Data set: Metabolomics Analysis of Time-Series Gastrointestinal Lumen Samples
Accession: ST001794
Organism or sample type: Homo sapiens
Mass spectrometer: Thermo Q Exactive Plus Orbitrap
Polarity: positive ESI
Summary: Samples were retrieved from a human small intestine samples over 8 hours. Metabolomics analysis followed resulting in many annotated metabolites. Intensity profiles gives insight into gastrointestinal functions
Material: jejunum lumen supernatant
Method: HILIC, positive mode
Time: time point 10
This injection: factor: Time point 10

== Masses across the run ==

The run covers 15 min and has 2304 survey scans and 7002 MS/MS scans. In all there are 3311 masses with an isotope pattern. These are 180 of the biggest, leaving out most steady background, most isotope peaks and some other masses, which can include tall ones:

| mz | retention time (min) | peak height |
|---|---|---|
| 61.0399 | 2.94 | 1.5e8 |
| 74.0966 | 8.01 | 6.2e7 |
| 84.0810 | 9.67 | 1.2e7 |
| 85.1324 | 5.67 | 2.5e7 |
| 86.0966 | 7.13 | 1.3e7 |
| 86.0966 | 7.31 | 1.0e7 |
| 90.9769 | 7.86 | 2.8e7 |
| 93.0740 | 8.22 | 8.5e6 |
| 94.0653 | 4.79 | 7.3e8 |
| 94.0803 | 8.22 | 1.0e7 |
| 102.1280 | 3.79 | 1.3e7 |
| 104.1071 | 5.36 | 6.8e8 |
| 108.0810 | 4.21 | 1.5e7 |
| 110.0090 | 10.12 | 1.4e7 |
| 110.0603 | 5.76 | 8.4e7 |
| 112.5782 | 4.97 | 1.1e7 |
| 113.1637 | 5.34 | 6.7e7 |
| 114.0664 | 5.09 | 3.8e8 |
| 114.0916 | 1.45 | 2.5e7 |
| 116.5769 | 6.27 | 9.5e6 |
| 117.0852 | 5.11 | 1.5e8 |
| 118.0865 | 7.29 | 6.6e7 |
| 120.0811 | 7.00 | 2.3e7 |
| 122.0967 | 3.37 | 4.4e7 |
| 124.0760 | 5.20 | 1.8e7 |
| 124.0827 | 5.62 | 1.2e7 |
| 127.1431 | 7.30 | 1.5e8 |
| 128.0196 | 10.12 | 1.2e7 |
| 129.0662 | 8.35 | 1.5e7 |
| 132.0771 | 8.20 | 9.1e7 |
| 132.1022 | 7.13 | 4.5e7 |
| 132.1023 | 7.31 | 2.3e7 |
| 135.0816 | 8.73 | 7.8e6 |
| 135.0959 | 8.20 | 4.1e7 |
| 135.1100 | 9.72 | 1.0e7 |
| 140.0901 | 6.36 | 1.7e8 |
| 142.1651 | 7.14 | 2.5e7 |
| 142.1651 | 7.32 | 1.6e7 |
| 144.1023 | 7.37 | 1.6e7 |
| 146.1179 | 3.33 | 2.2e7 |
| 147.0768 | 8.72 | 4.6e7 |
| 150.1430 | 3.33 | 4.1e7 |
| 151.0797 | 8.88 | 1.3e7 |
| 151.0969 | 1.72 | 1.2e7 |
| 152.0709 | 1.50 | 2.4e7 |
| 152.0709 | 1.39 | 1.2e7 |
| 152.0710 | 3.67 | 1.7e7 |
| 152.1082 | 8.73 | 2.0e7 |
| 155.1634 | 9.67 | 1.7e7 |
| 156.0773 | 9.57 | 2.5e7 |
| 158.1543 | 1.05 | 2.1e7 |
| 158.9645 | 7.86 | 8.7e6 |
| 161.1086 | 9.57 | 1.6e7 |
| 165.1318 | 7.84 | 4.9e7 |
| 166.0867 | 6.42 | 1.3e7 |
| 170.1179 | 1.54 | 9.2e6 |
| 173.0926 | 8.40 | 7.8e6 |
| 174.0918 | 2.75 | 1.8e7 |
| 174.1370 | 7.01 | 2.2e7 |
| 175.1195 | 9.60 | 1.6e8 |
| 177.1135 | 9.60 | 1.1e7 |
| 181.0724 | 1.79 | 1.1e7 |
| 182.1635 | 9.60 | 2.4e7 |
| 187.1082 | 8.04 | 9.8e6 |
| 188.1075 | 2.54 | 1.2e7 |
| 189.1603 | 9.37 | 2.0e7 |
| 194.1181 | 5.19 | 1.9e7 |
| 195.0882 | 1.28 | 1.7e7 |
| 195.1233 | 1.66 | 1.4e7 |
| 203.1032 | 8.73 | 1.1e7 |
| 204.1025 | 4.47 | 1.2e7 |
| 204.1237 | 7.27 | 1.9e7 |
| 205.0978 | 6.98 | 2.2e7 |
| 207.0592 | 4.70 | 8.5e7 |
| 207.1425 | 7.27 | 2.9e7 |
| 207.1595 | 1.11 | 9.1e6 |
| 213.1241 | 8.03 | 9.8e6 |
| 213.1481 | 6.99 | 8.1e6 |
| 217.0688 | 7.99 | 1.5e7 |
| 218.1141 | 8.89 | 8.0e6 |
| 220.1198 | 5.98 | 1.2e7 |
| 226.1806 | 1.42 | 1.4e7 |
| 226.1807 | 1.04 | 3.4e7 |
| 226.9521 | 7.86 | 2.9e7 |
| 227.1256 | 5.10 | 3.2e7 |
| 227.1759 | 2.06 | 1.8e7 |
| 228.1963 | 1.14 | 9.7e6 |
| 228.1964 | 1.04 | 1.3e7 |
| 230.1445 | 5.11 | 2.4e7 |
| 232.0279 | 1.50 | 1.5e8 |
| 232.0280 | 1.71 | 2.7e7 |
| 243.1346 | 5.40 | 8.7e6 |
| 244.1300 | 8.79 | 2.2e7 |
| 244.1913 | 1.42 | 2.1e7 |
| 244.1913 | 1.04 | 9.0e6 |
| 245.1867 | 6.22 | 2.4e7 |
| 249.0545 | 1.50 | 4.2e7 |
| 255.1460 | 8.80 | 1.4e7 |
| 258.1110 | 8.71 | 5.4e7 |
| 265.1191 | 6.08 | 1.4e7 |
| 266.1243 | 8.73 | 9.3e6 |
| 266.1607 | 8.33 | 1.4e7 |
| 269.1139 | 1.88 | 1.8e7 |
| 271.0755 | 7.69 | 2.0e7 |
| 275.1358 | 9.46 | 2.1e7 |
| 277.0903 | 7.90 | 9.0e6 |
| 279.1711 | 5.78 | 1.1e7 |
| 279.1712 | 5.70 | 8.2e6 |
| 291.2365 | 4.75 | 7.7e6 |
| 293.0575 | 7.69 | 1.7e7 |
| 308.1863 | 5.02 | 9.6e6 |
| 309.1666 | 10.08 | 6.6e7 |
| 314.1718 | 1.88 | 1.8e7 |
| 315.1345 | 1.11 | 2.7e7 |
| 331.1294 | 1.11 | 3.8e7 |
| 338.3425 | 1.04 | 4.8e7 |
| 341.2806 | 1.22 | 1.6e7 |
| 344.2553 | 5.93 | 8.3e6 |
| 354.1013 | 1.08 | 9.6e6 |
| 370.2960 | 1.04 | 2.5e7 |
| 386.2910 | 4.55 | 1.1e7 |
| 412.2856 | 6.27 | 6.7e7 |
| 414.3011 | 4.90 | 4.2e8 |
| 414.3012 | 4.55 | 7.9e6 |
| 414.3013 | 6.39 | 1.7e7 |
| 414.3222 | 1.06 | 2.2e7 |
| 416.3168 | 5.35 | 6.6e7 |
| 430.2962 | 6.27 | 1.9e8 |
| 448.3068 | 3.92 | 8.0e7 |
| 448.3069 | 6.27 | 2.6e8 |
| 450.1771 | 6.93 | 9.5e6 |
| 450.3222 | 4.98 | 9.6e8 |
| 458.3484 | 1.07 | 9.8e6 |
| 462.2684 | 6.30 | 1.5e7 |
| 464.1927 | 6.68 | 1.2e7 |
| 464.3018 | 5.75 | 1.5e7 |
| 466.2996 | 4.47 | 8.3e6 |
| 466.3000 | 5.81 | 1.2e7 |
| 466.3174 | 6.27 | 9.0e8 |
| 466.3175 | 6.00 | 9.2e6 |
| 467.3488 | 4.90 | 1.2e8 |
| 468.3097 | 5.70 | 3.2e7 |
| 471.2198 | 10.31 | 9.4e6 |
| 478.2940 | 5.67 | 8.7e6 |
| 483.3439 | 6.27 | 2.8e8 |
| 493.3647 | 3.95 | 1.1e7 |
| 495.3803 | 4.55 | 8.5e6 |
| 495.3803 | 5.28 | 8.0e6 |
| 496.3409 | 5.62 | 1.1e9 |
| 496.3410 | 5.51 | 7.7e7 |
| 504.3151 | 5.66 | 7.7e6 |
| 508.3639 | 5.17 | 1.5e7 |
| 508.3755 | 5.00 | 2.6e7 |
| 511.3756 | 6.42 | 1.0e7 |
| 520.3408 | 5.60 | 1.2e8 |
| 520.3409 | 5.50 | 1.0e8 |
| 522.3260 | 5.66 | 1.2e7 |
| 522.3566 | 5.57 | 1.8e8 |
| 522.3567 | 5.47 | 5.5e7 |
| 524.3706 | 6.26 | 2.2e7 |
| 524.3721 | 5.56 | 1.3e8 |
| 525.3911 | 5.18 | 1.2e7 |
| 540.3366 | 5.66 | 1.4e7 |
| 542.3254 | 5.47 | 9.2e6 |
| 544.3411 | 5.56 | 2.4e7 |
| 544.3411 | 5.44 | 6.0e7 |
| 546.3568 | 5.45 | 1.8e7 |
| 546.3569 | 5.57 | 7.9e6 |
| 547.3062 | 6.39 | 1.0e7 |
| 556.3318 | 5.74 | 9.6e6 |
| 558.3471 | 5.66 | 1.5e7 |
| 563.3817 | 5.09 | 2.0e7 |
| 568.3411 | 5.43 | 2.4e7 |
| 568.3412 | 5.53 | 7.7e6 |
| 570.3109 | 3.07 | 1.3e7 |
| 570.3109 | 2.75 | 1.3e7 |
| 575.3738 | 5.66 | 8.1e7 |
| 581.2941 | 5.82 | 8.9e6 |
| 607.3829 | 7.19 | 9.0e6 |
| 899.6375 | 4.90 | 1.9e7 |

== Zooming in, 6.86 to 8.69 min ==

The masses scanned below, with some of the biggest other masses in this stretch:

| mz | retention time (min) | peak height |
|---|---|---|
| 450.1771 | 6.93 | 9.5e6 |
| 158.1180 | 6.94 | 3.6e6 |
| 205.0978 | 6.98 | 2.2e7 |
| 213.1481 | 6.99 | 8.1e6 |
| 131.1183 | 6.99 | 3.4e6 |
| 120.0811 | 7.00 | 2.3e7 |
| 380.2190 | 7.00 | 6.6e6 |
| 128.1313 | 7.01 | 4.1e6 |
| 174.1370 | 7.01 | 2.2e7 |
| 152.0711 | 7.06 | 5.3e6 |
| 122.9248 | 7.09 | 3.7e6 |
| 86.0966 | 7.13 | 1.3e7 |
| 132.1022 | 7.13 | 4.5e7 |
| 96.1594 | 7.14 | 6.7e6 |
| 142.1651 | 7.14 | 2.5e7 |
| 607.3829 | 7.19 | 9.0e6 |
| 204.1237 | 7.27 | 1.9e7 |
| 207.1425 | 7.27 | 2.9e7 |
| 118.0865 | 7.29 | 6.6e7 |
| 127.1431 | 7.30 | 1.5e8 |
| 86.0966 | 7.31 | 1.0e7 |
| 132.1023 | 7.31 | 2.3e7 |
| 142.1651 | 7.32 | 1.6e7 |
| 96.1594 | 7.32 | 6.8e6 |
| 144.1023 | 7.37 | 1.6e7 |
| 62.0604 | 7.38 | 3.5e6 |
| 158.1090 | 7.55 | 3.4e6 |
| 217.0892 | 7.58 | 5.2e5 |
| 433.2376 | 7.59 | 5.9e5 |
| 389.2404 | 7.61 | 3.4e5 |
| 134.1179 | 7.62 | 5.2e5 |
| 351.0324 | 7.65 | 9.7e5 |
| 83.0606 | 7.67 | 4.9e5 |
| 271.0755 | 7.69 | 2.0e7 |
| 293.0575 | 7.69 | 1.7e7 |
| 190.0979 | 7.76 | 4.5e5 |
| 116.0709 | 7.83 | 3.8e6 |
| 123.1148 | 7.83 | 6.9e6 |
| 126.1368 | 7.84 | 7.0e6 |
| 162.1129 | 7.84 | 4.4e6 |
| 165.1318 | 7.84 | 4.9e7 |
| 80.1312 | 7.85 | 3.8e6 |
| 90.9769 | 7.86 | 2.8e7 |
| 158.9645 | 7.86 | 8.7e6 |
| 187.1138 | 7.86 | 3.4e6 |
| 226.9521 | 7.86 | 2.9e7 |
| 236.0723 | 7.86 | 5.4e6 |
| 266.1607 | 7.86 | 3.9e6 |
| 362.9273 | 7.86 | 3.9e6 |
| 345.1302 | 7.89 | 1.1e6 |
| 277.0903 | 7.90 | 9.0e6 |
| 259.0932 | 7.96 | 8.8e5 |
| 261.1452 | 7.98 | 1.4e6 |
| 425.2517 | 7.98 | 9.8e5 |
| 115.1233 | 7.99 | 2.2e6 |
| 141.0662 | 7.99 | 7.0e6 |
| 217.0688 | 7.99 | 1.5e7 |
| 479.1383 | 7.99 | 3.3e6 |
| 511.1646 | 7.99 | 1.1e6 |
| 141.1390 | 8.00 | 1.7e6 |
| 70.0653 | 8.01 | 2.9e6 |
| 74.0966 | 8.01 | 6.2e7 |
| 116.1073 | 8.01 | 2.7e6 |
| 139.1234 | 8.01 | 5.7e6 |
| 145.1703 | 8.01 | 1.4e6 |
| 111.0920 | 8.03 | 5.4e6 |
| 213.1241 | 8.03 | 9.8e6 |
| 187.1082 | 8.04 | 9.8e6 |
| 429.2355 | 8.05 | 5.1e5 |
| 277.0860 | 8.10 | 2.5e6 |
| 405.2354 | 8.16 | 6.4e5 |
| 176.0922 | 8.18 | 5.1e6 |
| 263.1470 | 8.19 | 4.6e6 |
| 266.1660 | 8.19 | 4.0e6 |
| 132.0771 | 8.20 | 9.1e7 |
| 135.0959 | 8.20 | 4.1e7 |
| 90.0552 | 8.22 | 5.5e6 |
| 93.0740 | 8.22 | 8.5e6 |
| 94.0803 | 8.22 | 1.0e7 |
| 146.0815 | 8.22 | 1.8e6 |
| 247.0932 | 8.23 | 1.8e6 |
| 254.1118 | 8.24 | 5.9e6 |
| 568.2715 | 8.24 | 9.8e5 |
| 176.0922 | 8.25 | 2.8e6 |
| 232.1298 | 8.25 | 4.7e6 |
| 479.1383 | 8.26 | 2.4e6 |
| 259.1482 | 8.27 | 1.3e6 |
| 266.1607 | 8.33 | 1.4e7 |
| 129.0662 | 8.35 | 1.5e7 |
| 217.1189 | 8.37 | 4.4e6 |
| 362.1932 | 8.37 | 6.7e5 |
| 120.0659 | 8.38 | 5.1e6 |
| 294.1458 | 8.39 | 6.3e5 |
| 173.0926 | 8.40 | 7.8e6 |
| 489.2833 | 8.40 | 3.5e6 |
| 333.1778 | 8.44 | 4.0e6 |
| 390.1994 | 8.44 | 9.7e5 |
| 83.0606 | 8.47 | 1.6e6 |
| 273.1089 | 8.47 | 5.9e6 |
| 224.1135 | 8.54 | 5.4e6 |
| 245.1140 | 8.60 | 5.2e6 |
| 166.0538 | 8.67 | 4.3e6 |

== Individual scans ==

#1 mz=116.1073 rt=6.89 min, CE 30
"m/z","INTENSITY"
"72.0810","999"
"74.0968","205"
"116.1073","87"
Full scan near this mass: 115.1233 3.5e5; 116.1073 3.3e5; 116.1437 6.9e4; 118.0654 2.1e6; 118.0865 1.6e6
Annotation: Ion formula C6H14NO+; adduct and structure open.
Annotated peaks:
116.1073 C6H14NO+ (precursor)
74.0968 C4H12N+
72.0810 C4H10N+

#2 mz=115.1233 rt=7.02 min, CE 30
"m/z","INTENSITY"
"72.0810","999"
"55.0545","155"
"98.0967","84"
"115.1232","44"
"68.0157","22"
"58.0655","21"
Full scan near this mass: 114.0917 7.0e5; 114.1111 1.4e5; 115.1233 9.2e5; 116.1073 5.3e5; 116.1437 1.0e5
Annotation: Ion C6H15N2+, likely [M+H]+ of C6H14N2; structure open.
Annotated peaks:
115.1232 C6H15N2+ (precursor)
98.0967 C6H12N+
72.0810 C4H10N+
55.0545 C4H7+
Ranked candidates for C6H14N2 [M+H]+:
2,4,5-trimethylimidazolidine, CC1NC(C)C(C)N1, p=0.04
2-methyl-1,3-diazepane, CC1NCCCCN1, p=0.04
N'-ethenylbutane-1,4-diamine, C=CNCCCCN, p=0.04
2-(aziridin-1-yl)-2-methylpropan-1-amine, CC(C)(CN)N1CC1, p=0.03
none of these, p=0.85

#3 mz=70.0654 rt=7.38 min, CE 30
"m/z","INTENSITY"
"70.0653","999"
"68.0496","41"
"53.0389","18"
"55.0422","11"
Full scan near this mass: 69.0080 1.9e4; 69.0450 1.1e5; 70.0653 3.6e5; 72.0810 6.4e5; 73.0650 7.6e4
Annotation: Ion formula C4H8N+; adduct and structure open. Possibly formed in the source.

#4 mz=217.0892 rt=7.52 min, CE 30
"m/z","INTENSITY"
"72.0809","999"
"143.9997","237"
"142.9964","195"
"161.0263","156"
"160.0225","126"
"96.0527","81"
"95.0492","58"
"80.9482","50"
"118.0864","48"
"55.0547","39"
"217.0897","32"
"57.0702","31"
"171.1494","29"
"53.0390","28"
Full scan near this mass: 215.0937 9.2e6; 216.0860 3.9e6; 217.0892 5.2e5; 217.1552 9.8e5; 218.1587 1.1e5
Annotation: Fragments with one fitting formula: 95.0492 C6H7O+. No confident formula. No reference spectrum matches. The spectrum may be mixed.

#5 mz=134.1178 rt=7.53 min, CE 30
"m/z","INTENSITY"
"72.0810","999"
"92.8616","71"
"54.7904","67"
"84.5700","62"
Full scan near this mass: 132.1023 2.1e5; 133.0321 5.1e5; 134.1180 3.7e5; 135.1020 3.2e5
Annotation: Ion C6H16NO2+, likely [M+H]+ of C6H15NO2; structure open.
Annotated peaks:
72.0810 C4H10N+

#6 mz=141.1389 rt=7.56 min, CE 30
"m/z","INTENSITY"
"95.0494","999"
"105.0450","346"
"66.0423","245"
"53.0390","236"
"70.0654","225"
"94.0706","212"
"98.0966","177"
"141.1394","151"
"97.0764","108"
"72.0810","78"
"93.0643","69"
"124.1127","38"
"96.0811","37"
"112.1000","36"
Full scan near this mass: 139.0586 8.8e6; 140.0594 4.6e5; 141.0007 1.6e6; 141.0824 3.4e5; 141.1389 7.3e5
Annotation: Ion C8H17N2+, likely [M+H]+ of C8H16N2; structure open. Some main peaks are unassigned, so the spectrum may be mixed. The spectrum may be mixed.

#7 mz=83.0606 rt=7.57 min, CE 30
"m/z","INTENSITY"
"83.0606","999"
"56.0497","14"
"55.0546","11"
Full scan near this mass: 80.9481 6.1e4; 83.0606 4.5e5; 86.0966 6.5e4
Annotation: Ion C4H7N2+, likely [M+H]+ of C4H6N2; structure open.
Annotated peaks:
83.0606 C4H7N2+ (precursor)
56.0497 C3H6N+
Ranked candidates for C4H6N2 [M+H]+:
Fomepizole, Cc1cn[nH]c1, p=0.35
4-methylimidazole, Cc1cnc[nH]1, p=0.05
N-methylpyrazole, Cn1cccn1, p=0.04
5-methyl-1H-pyrazole, Cc1ccn[nH]1, p=0.03
1-Methylimidazole, Cn1ccnc1, p=0.03
none of these, p=0.50

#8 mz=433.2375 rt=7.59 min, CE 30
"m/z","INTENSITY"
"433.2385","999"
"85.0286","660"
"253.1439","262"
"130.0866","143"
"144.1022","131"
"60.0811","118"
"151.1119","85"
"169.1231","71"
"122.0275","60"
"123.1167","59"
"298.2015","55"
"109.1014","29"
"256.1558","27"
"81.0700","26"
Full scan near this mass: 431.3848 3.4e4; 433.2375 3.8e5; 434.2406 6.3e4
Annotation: Ion C20H37N2O6S+, likely [M+H]+ of C20H36N2O6S; structure open.
Annotated peaks:
433.2385 C20H37N2O6S+ (precursor)
298.2015 C16H28NO4+
256.1558 C13H22NO4+
253.1439 C14H21O4+
169.1231 C10H17O2+
151.1119 C10H15O+
144.1022 C7H14NO2+
130.0866 C6H12NO2+
123.1167 C9H15+
122.0275 C3H8NO2S+
109.1014 C8H13+
85.0286 C4H5O2+
60.0811 C3H10N+
Ranked candidates for C20H36N2O6S [M+H]+:
CCCCCC=CC(CC(=O)OC(CC(=O)[O-])C[N+](C)(C)C)SCC(N)C(=O)O (in silico), p=0.14
CCCCCC=CC(CC(=O)OC(CCC(=O)[O-])[N+](C)(C)C)SCC(N)C(=O)O (in silico), p=0.03
none of these, p=0.83

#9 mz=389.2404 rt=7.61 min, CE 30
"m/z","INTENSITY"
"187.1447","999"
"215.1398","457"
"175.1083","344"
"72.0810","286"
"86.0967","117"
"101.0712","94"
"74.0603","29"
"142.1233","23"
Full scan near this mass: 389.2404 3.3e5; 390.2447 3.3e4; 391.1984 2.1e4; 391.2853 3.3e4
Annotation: Ion C17H33N4O6+, likely [M+H]+ of C17H32N4O6; structure open.
Annotated peaks:
215.1398 C10H19N2O3+
187.1447 C9H19N2O2+
175.1083 C7H15N2O3+
101.0712 C4H9N2O+
86.0967 C5H12N+
72.0810 C4H10N+

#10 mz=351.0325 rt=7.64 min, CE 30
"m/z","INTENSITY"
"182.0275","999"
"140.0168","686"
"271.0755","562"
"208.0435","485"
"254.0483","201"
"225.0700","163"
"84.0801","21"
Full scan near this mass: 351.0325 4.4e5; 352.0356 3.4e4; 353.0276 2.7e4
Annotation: Ion C11H15N2O7S2+, likely [M+H]+ of C11H14N2O7S2; structure open. Class: Carboxylic acids and derivatives.
Annotated peaks:
271.0755 C11H15N2O4S+
254.0483 C11H12NO4S+
225.0700 C10H13N2O2S+
208.0435 C10H10NO2S+
182.0275 C8H8NO2S+
140.0168 C6H6NOS+
Ranked candidates for C11H14N2O7S2 [M+H]+:
CC(=O)Nc1ccc(OS(=O)(=O)O)c(SCC(N)C(=O)O)c1 (in silico), p=0.20
none of these, p=0.80

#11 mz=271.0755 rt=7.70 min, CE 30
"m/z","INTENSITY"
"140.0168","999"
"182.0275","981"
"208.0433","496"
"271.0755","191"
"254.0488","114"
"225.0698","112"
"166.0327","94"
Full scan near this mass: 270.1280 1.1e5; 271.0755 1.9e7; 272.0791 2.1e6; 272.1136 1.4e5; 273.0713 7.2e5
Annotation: Ion formula C11H15N2O4S+; adduct and structure open. Class: Carboxylic acids and derivatives.
Annotated peaks:
271.0755 C11H15N2O4S+ (precursor)
254.0488 C11H12NO4S+
225.0698 C10H13N2O2S+
208.0433 C10H10NO2S+
182.0275 C8H8NO2S+
166.0327 C8H8NOS+
140.0168 C6H6NOS+

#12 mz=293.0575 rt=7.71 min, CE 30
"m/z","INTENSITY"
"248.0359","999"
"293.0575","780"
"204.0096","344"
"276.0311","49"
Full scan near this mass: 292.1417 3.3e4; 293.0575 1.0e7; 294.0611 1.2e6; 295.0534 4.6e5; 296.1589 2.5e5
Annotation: [M+Na]+ of C11H14N2O4S, probably 3-(Cystein-S-yl)paracetamol, CC(=O)Nc1ccc(O)c(SCC(N)C(=O)O)c1.
Annotated peaks:
293.0575 C11H14N2NaO4S+ (precursor)
276.0311 C11H11NNaO4S+
248.0359 C10H11NNaO3S+
204.0096 C8H7NNaO2S+
Ranked candidates for C11H14N2O4S [M+Na]+:
3-(Cystein-S-yl)paracetamol, CC(=O)Nc1ccc(O)c(SCC(N)C(=O)O)c1, p=0.75
none of these, p=0.25

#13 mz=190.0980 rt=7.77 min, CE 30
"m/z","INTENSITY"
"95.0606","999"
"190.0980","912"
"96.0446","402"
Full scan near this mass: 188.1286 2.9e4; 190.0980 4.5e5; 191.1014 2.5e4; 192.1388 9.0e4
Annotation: Ion C10H12N3O+, likely [M+H]+ of C10H11N3O; structure open.
Annotated peaks:
190.0980 C10H12N3O+ (precursor)
96.0446 C5H6NO+
95.0606 C5H7N2+

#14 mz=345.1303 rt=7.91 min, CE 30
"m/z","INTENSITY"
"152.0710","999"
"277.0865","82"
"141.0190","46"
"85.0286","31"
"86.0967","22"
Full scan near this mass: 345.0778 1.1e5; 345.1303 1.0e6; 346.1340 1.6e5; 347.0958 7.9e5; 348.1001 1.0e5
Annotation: Ion formula C14H21N2O8+; adduct and structure open.
Annotated peaks:
152.0710 C8H10NO2+
141.0190 C6H5O4+

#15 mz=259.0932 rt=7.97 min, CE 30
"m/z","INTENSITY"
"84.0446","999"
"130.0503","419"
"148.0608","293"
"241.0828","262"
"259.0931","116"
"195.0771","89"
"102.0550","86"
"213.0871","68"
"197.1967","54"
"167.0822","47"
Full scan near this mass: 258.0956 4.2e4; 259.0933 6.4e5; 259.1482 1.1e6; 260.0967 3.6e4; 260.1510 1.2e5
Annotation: Ion formula C10H15N2O6+; adduct and structure open.
Annotated peaks:
259.0931 C10H15N2O6+ (precursor)
241.0828 C10H13N2O5+
213.0871 C9H13N2O4+
195.0771 C9H11N2O3+
167.0822 C8H11N2O2+
148.0608 C5H10NO4+
130.0503 C5H8NO3+
102.0550 C4H8NO2+
84.0446 C4H6NO+

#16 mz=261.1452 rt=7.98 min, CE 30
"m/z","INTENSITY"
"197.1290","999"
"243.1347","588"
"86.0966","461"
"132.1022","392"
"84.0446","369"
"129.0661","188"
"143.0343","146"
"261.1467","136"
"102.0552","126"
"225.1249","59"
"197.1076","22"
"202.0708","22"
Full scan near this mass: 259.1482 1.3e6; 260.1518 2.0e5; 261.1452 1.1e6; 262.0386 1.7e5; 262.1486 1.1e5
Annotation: Ion C11H21N2O5+, likely [M+H]+ of C11H20N2O5; structure open. Class: Carboxylic acids and derivatives.
Annotated peaks:
261.1467 C11H21N2O5+ (precursor)
243.1347 C11H19N2O4+
225.1249 C11H17N2O3+
197.1290 C10H17N2O2+
143.0343 C6H7O4+
132.1022 C6H14NO2+
129.0661 C5H9N2O2+
102.0552 C4H8NO2+
86.0966 C5H12N+
84.0446 C4H6NO+
Ranked candidates for C11H20N2O5 [M+H]+:
Glu-Leu, CC(C)CC(NC(=O)C(N)CCC(=O)O)C(=O)O, p=0.50
glutamylisoleucine, CCC(C)C(NC(=O)C(N)CCC(=O)O)C(=O)O, p=0.04
none of these, p=0.46

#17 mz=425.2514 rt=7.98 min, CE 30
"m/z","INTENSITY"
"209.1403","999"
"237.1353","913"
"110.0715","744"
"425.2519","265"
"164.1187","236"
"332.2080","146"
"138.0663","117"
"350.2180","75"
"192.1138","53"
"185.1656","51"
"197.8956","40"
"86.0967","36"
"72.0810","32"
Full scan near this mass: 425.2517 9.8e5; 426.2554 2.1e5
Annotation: Ion C19H33N6O5+, likely [M+H]+ of C19H32N6O5; structure open. Class: Polypeptides.
Annotated peaks:
425.2519 C19H33N6O5+ (precursor)
332.2080 C17H26N5O2+
237.1353 C11H17N4O2+
209.1403 C10H17N4O+
192.1138 C10H14N3O+
185.1656 C10H21N2O+
164.1187 C9H14N3+
138.0663 C6H8N3O+
110.0715 C5H8N3+
Ranked candidates for C19H32N6O5 [M+H]+:
CC(C)CC(NC(=O)C(NC(=O)C(N)Cc1cnc[nH]1)C(C)C)C(=O)NCC(=O)O (in silico), p=0.14
CCC(C)C(NC(=O)C(NC(=O)C(N)Cc1cnc[nH]1)C(C)C)C(=O)NCC(=O)O (in silico), p=0.05
none of these, p=0.81

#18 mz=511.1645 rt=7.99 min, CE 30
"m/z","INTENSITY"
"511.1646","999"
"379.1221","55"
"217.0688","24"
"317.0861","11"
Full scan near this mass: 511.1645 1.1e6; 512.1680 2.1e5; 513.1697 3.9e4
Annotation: Ion formula C18H32NaO15+; adduct and structure open.
Annotated peaks:
511.1646 C18H32NaO15+ (precursor)
379.1221 C13H24NaO11+
317.0861 C11H18NaO9+
217.0688 C7H14NaO6+

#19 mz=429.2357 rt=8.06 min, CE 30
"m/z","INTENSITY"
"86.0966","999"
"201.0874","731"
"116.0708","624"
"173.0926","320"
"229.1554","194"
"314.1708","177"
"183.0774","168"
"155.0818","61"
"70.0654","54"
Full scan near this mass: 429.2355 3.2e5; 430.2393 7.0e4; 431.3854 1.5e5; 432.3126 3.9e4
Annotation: Ion C19H33N4O7+, likely [M+H]+ of C19H32N4O7; structure open.
Annotated peaks:
229.1554 C11H21N2O3+
201.0874 C8H13N2O4+
183.0774 C8H11N2O3+
173.0926 C7H13N2O3+
155.0818 C7H11N2O2+
116.0708 C5H10NO2+
86.0966 C5H12N+
70.0654 C4H8N+

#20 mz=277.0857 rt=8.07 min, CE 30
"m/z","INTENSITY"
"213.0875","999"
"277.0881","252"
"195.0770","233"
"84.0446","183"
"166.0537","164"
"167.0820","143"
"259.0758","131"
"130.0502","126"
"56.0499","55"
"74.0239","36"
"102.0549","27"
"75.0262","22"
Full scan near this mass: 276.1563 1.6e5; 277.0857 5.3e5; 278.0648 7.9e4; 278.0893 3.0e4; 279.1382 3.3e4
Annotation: Ion formula C10H17N2O5S+; adduct and structure open. Class: Carboxylic acids and derivatives.
Annotated peaks:
277.0881 C10H17N2O5S+ (precursor)
259.0758 C10H15N2O4S+
213.0875 C9H13N2O4+
195.0770 C9H11N2O3+
167.0820 C8H11N2O2+
166.0537 C5H12NO3S+
130.0502 C5H8NO3+
84.0446 C4H6NO+
56.0499 C3H6N+

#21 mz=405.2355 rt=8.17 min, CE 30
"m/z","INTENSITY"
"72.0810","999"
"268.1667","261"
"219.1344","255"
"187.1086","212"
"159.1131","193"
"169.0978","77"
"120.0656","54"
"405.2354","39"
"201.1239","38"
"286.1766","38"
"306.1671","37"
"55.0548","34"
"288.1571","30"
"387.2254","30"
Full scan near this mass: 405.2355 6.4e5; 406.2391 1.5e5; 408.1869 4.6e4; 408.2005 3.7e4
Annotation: Ion C17H33N4O7+, likely [M+H]+ of C17H32N4O7; structure open.
Annotated peaks:
405.2354 C17H33N4O7+ (precursor)
268.1667 C13H22N3O3+
219.1344 C9H19N2O4+
187.1086 C8H15N2O3+
169.0978 C8H13N2O2+
159.1131 C7H15N2O2+
120.0656 C4H10NO3+
72.0810 C4H10N+
Ranked candidates for C17H32N4O7 [M+H]+:
CC(C)C(N)C(=O)NC(CO)C(=O)NC(C(=O)NC(C(=O)O)C(C)O)C(C)C (in silico), p=0.14
none of these, p=0.86

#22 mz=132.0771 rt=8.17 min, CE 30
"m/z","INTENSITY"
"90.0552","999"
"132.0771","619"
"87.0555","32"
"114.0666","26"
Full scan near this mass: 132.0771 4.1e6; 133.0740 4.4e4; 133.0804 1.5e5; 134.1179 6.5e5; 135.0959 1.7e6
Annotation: [M+H]+ of C4H9N3O2, probably Creatine, CN(CC(=O)O)C(=N)N. Class: Carboxylic acids and derivatives.
Annotated peaks:
132.0771 C4H10N3O2+ (precursor)
90.0552 C3H8NO2+
Ranked candidates for C4H9N3O2 [M+H]+:
Creatine, CN(CC(=O)O)C(=N)N, p=0.86
none of these, p=0.14

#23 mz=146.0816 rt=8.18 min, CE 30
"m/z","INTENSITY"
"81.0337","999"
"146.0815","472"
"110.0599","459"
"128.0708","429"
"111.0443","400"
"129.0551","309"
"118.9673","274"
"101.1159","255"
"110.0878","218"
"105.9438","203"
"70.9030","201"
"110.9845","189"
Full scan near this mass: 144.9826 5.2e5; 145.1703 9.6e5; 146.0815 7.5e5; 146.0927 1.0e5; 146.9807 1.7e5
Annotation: Ion C6H12NO3+, likely [M+H]+ of C6H11NO3; structure open.
Annotated peaks:
146.0815 C6H12NO3+ (precursor)
129.0551 C6H9O3+
128.0708 C6H10NO2+
111.0443 C6H7O2+
110.0599 C6H8NO+
81.0337 C5H5O+

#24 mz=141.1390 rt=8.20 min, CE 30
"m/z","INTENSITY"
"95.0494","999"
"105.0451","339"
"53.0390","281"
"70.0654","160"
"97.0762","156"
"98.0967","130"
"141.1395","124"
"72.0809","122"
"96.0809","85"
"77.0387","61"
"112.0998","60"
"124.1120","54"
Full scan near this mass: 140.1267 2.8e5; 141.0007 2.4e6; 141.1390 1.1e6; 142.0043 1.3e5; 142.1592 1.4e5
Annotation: Ion C8H17N2+, likely [M+H]+ of C8H16N2; structure open. Some main peaks are unassigned, so the spectrum may be mixed. The spectrum may be mixed.

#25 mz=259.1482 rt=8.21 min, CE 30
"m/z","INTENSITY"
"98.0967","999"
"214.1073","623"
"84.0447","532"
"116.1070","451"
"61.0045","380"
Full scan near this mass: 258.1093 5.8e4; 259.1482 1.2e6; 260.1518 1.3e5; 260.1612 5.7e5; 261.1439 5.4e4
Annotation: Ion formula probably C12H23N2O2S+.
Annotated peaks:
116.1070 C6H14NO+
98.0967 C6H12N+
84.0447 C4H6NO+

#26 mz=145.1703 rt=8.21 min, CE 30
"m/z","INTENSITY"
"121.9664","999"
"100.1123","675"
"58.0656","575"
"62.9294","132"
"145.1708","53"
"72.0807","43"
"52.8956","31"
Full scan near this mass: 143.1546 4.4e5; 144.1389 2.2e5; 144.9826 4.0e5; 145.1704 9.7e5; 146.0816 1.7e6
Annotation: Ion C8H21N2+, likely [M+H]+ of C8H20N2; structure open. Class: Organonitrogen compounds.
Annotated peaks:
145.1708 C8H21N2+ (precursor)
100.1123 C6H14N+
72.0807 C4H10N+
58.0656 C3H8N+
Ranked candidates for C8H20N2 [M+H]+:
1-N,1-N,3-N,3-N-tetramethylbutane-1,3-diamine, CC(CCN(C)C)N(C)C, p=0.12
1-N,3-N-diethylbutane-1,3-diamine, CCNCCC(C)NCC, p=0.03
none of these, p=0.85

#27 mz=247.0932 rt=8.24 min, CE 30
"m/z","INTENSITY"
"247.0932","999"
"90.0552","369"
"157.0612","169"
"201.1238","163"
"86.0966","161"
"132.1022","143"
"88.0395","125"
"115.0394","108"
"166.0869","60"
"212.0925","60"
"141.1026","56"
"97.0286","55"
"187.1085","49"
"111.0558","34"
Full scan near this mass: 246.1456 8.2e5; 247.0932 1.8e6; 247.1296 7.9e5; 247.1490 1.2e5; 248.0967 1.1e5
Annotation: Ion formula C9H15N2O6+; adduct and structure open.
Annotated peaks:
247.0932 C9H15N2O6+ (precursor)
157.0612 C6H9N2O3+
141.1026 C7H13N2O+
132.1022 C6H14NO2+
115.0394 C5H7O3+
111.0558 C5H7N2O+
97.0286 C5H5O2+
90.0552 C3H8NO2+
88.0395 C3H6NO2+
86.0966 C5H12N+
Ranked candidates:
5,6-Dihydrouridine, O=C1CCN(C2OC(CO)C(O)C2O)C(=O)N1 as [M+H]+, p=0.23
NC(=O)CC(NC1OC(CO)C(O)C1O)C(=O)O as [M+H-H2O]+, p=0.05
NC(CC(=O)NC1OC(CO)C(O)C1O)C(=O)O as [M+H-H2O]+ (in silico), p=0.05
none of these, p=0.67

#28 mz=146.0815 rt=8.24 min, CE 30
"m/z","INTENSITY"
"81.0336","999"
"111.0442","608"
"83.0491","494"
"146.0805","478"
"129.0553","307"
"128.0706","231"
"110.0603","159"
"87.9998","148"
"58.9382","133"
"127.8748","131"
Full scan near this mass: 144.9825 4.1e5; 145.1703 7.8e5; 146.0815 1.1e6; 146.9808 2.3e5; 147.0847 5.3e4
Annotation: Ion C6H12NO3+, likely [M+H]+ of C6H11NO3; structure open.
Annotated peaks:
146.0805 C6H12NO3+ (precursor)
129.0553 C6H9O3+
128.0706 C6H10NO2+
111.0442 C6H7O2+
110.0603 C6H8NO+
83.0491 C5H7O+
81.0336 C5H5O+

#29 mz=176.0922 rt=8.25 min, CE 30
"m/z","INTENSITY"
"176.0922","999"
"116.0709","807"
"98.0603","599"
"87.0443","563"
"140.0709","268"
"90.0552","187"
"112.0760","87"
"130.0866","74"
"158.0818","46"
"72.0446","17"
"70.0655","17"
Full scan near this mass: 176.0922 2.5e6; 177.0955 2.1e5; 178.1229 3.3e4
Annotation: [M+H]+ of C7H13NO4, probably Spermidic acid, O=C(O)CCCNCCC(=O)O. Class: Carboxylic acids and derivatives.
Annotated peaks:
176.0922 C7H14NO4+ (precursor)
158.0818 C7H12NO3+
140.0709 C7H10NO2+
130.0866 C6H12NO2+
116.0709 C5H10NO2+
112.0760 C6H10NO+
98.0603 C5H8NO+
90.0552 C3H8NO2+
87.0443 C4H7O2+ (*CCCC(=O)O)
Ranked candidates for C7H13NO4 [M+H]+:
Spermidic acid, O=C(O)CCCNCCC(=O)O, p=0.71
none of these, p=0.29

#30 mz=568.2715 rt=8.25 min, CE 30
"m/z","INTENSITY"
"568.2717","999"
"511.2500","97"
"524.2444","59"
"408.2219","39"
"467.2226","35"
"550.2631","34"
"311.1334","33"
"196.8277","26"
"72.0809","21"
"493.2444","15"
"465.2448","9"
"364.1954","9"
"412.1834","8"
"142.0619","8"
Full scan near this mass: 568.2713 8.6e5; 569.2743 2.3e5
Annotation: Ion formula probably C22H39N7NaO9+.
Annotated peaks:
568.2717 C22H39N7NaO9+ (precursor)
524.2444 C20H35N7NaO8+
511.2500 C20H36N6NaO8+
467.2226 C18H32N6NaO7+
465.2448 C19H34N6NaO6+
412.1834 C17H26N5O7+
311.1334 C11H20N4NaO5+
142.0619 C5H8N3O2+
72.0809 C4H10N+

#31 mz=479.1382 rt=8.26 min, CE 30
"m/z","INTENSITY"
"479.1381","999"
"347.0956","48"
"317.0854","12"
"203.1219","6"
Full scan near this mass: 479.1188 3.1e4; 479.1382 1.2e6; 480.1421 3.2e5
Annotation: Ion C17H28NaO14+, likely [M+Na]+ of C17H28O14; structure open.
Annotated peaks:
479.1381 C17H28NaO14+ (precursor)
347.0956 C12H20NaO10+
317.0854 C11H18NaO9+

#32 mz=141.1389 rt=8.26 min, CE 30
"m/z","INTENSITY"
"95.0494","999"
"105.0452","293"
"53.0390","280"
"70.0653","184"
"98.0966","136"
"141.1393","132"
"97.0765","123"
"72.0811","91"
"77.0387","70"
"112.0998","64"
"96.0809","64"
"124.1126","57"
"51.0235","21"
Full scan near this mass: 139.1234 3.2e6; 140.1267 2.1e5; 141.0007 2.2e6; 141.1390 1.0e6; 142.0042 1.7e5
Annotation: Ion C8H17N2+, likely [M+H]+ of C8H16N2; structure open. Some main peaks are unassigned, so the spectrum may be mixed. The spectrum may be mixed.

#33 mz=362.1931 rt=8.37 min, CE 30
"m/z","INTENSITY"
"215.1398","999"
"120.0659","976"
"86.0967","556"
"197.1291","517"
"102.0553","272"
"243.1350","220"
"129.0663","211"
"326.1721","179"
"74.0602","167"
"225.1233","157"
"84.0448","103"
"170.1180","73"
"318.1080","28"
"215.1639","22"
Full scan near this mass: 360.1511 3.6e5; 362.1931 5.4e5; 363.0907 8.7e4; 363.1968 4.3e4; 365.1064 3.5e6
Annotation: Ion C15H28N3O7+, likely [M+H]+ of C15H27N3O7; structure open. Class: Polypeptides.
Annotated peaks:
326.1721 C15H24N3O5+
243.1350 C11H19N2O4+
225.1233 C11H17N2O3+
215.1398 C10H19N2O3+
197.1291 C10H17N2O2+
170.1180 C9H16NO2+
129.0663 C5H9N2O2+
120.0659 C4H10NO3+
102.0553 C4H8NO2+
86.0967 C5H12N+
84.0448 C4H6NO+
74.0602 C3H8NO+
Ranked candidates for C15H27N3O7 [M+H]+:
Ile-Glu-Thr, CCC(C)C(N)C(=O)NC(CCC(=O)O)C(=O)NC(C(=O)O)C(C)O, p=0.25
Leu-Glu-Thr, CC(C)CC(N)C(=O)NC(CCC(=O)O)C(=O)NC(C(=O)O)C(C)O, p=0.05
none of these, p=0.70

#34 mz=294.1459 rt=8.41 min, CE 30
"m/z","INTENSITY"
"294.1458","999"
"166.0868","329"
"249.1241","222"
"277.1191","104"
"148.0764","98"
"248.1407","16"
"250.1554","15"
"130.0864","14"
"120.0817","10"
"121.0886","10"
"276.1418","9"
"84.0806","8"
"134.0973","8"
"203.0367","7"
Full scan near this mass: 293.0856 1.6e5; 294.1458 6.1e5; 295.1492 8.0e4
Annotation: Ion formula C14H20N3O4+; adduct and structure open. Class: Carboxylic acids and derivatives.
Annotated peaks:
294.1458 C14H20N3O4+ (precursor)
277.1191 C14H17N2O4+
250.1554 C13H20N3O2+
249.1241 C13H17N2O3+
248.1407 C13H18N3O2+
166.0868 C9H12NO2+
148.0764 C9H10NO+
130.0864 C6H12NO2+

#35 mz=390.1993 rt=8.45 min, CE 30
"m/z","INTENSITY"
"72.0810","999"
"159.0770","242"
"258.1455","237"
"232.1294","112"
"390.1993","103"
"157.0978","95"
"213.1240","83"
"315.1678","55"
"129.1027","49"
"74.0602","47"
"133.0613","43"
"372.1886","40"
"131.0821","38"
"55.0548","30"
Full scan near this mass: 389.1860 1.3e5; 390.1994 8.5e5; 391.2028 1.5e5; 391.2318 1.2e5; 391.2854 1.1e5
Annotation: Ion C15H28N5O7+, likely [M+H]+ of C15H27N5O7; structure open. Class: Polypeptides.
Annotated peaks:
390.1993 C15H28N5O7+ (precursor)
372.1886 C15H26N5O6+
315.1678 C13H23N4O5+
258.1455 C11H20N3O4+
232.1294 C9H18N3O4+
213.1240 C10H17N2O3+
159.0770 C6H11N2O3+
157.0978 C7H13N2O2+
133.0613 C4H9N2O3+
129.1027 C6H13N2O+
74.0602 C3H8NO+
72.0810 C4H10N+

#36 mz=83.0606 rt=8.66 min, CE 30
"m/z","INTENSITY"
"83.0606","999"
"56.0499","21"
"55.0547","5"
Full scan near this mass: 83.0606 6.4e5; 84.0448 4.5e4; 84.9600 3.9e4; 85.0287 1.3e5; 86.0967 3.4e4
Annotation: Ion C4H7N2+, likely [M+H]+ of C4H6N2; structure open. This scan alone may not settle the call.
Annotated peaks:
83.0606 C4H7N2+ (precursor)
56.0499 C3H6N+
Ranked candidates for C4H6N2 [M+H]+:
Fomepizole, Cc1cn[nH]c1, p=0.31
4-methylimidazole, Cc1cnc[nH]1, p=0.05
N-methylpyrazole, Cn1cccn1, p=0.03
5-methyl-1H-pyrazole, Cc1ccn[nH]1, p=0.03
1-Methylimidazole, Cn1ccnc1, p=0.03
none of these, p=0.55

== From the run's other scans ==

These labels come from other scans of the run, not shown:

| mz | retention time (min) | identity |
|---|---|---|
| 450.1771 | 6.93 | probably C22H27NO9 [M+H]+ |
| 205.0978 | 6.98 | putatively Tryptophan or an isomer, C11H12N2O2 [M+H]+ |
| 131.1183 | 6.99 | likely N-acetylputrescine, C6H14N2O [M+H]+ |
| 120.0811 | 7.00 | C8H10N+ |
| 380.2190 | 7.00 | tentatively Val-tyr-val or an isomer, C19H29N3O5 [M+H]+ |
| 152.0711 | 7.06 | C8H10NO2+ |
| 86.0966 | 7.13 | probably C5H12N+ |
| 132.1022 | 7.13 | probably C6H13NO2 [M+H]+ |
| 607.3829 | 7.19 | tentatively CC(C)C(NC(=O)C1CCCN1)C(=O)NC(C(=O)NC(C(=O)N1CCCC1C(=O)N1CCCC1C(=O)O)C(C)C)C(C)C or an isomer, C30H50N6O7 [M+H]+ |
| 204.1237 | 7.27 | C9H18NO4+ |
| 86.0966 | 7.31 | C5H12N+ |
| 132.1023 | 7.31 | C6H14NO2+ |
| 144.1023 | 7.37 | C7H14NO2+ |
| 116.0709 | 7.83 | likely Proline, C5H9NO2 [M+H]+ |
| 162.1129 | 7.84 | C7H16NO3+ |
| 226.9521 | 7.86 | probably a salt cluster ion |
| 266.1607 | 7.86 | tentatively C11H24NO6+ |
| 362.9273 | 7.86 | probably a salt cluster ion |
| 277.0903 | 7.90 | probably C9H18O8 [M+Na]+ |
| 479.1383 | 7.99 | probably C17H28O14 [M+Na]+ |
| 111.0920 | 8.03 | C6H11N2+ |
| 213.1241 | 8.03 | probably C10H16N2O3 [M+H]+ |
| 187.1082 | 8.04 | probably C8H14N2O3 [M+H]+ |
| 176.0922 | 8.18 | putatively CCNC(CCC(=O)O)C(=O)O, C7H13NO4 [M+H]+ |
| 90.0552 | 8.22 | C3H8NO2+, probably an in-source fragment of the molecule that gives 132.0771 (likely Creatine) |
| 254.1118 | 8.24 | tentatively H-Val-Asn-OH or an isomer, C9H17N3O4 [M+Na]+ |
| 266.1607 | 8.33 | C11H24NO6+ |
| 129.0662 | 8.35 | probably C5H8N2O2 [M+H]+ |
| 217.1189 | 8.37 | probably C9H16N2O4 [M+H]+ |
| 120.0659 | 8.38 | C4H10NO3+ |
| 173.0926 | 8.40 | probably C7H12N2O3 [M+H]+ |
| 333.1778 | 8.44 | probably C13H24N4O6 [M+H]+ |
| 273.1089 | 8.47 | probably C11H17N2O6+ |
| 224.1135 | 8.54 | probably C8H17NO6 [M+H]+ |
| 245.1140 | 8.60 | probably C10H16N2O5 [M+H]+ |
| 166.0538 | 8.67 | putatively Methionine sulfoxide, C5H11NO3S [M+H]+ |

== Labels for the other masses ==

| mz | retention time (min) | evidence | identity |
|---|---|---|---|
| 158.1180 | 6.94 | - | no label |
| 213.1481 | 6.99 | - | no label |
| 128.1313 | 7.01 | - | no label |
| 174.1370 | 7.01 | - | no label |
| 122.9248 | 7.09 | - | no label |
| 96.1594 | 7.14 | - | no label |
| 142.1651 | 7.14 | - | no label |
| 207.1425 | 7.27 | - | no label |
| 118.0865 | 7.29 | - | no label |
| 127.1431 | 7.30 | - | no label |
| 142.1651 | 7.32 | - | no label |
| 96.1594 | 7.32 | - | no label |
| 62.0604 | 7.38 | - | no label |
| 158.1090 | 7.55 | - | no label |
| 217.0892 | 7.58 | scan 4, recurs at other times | no label (perhaps background, or a peak's tail) |
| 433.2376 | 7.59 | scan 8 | probably C20H36N2O6S [M+H]+ |
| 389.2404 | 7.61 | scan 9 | probably C17H32N4O6 [M+H]+ |
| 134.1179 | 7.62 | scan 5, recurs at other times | probably C6H15NO2 [M+H]+ (perhaps background, or a peak's tail) |
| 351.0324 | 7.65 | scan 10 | probably C11H14N2O7S2 [M+H]+ |
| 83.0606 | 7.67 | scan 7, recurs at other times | probably C4H6N2 [M+H]+ (perhaps background, or a peak's tail) |
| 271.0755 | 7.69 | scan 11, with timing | probably [M+H]+ of the molecule that gives 293.0575 (likely 3-(Cystein-S-yl)paracetamol) |
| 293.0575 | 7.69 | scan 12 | likely 3-(Cystein-S-yl)paracetamol, C11H14N2O4S [M+Na]+ |
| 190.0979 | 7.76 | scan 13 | probably C10H11N3O [M+H]+ |
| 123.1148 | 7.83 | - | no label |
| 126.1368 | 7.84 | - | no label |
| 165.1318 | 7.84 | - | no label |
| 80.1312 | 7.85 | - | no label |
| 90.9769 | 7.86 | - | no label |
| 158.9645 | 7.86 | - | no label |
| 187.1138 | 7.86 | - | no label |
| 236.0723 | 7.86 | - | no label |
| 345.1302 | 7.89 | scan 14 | C14H21N2O8+ |
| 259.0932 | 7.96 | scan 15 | C10H15N2O6+ |
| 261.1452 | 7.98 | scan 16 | probably C11H20N2O5 [M+H]+ |
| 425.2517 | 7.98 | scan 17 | probably C19H32N6O5 [M+H]+ |
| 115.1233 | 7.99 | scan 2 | probably C6H14N2 [M+H]+ |
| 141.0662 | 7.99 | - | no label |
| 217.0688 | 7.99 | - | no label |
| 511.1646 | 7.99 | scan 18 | C18H32NaO15+ |
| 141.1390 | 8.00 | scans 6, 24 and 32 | probably C8H16N2 [M+H]+ (the spectrum may be mixed) |
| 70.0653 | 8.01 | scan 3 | probably C4H8N+ |
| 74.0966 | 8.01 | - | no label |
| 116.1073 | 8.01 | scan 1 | C6H14NO+ |
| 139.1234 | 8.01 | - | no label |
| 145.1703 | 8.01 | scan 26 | probably C8H20N2 [M+H]+ |
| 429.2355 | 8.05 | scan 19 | probably C19H32N4O7 [M+H]+ |
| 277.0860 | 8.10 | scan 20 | C10H17N2O5S+ |
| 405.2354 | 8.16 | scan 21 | probably C17H32N4O7 [M+H]+ |
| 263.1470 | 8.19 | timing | probably [2M+H]+ of the molecule that gives 132.0771 (likely Creatine) |
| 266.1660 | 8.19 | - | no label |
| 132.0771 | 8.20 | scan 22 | likely Creatine, C4H9N3O2 [M+H]+ |
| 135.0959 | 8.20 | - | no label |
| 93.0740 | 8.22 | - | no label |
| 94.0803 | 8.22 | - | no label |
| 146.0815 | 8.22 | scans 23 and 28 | probably C6H11NO3 [M+H]+ |
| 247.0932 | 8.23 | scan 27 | C9H15N2O6+ |
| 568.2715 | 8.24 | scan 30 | tentatively C22H39N7NaO9+ |
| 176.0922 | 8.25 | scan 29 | likely Spermidic acid, C7H13NO4 [M+H]+ |
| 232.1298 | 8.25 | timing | probably [M+H]+ of the molecule that gives 254.1118 (tentatively H-Val-Asn-OH or an isomer) |
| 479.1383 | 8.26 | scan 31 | probably C17H28O14 [M+Na]+ |
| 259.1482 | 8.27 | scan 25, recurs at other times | tentatively C12H23N2O2S+ (perhaps background, or a peak's tail) |
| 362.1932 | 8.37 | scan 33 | probably C15H27N3O7 [M+H]+ |
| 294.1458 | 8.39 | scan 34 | C14H20N3O4+ |
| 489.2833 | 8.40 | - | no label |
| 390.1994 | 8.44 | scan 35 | probably C15H27N5O7 [M+H]+ |
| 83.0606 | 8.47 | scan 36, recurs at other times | probably C4H6N2 [M+H]+ (perhaps background, or a peak's tail) |

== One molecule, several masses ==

- At 7.69 min, 2 masses probably come from one molecule, likely 3-(Cystein-S-yl)paracetamol (C11H14N2O4S): 293.0575 [M+Na]+ and 271.0755 [M+H]+.
- At 8.20 min, 3 masses probably come from one molecule, likely Creatine (C4H9N3O2): 132.0771 [M+H]+, 263.1470 [2M+H]+ and 90.0552 fragment.
- At 8.24 min, 2 masses probably come from one molecule, tentatively H-Val-Asn-OH or an isomer (C9H17N3O4): 254.1118 [M+Na]+ and 232.1298 [M+H]+.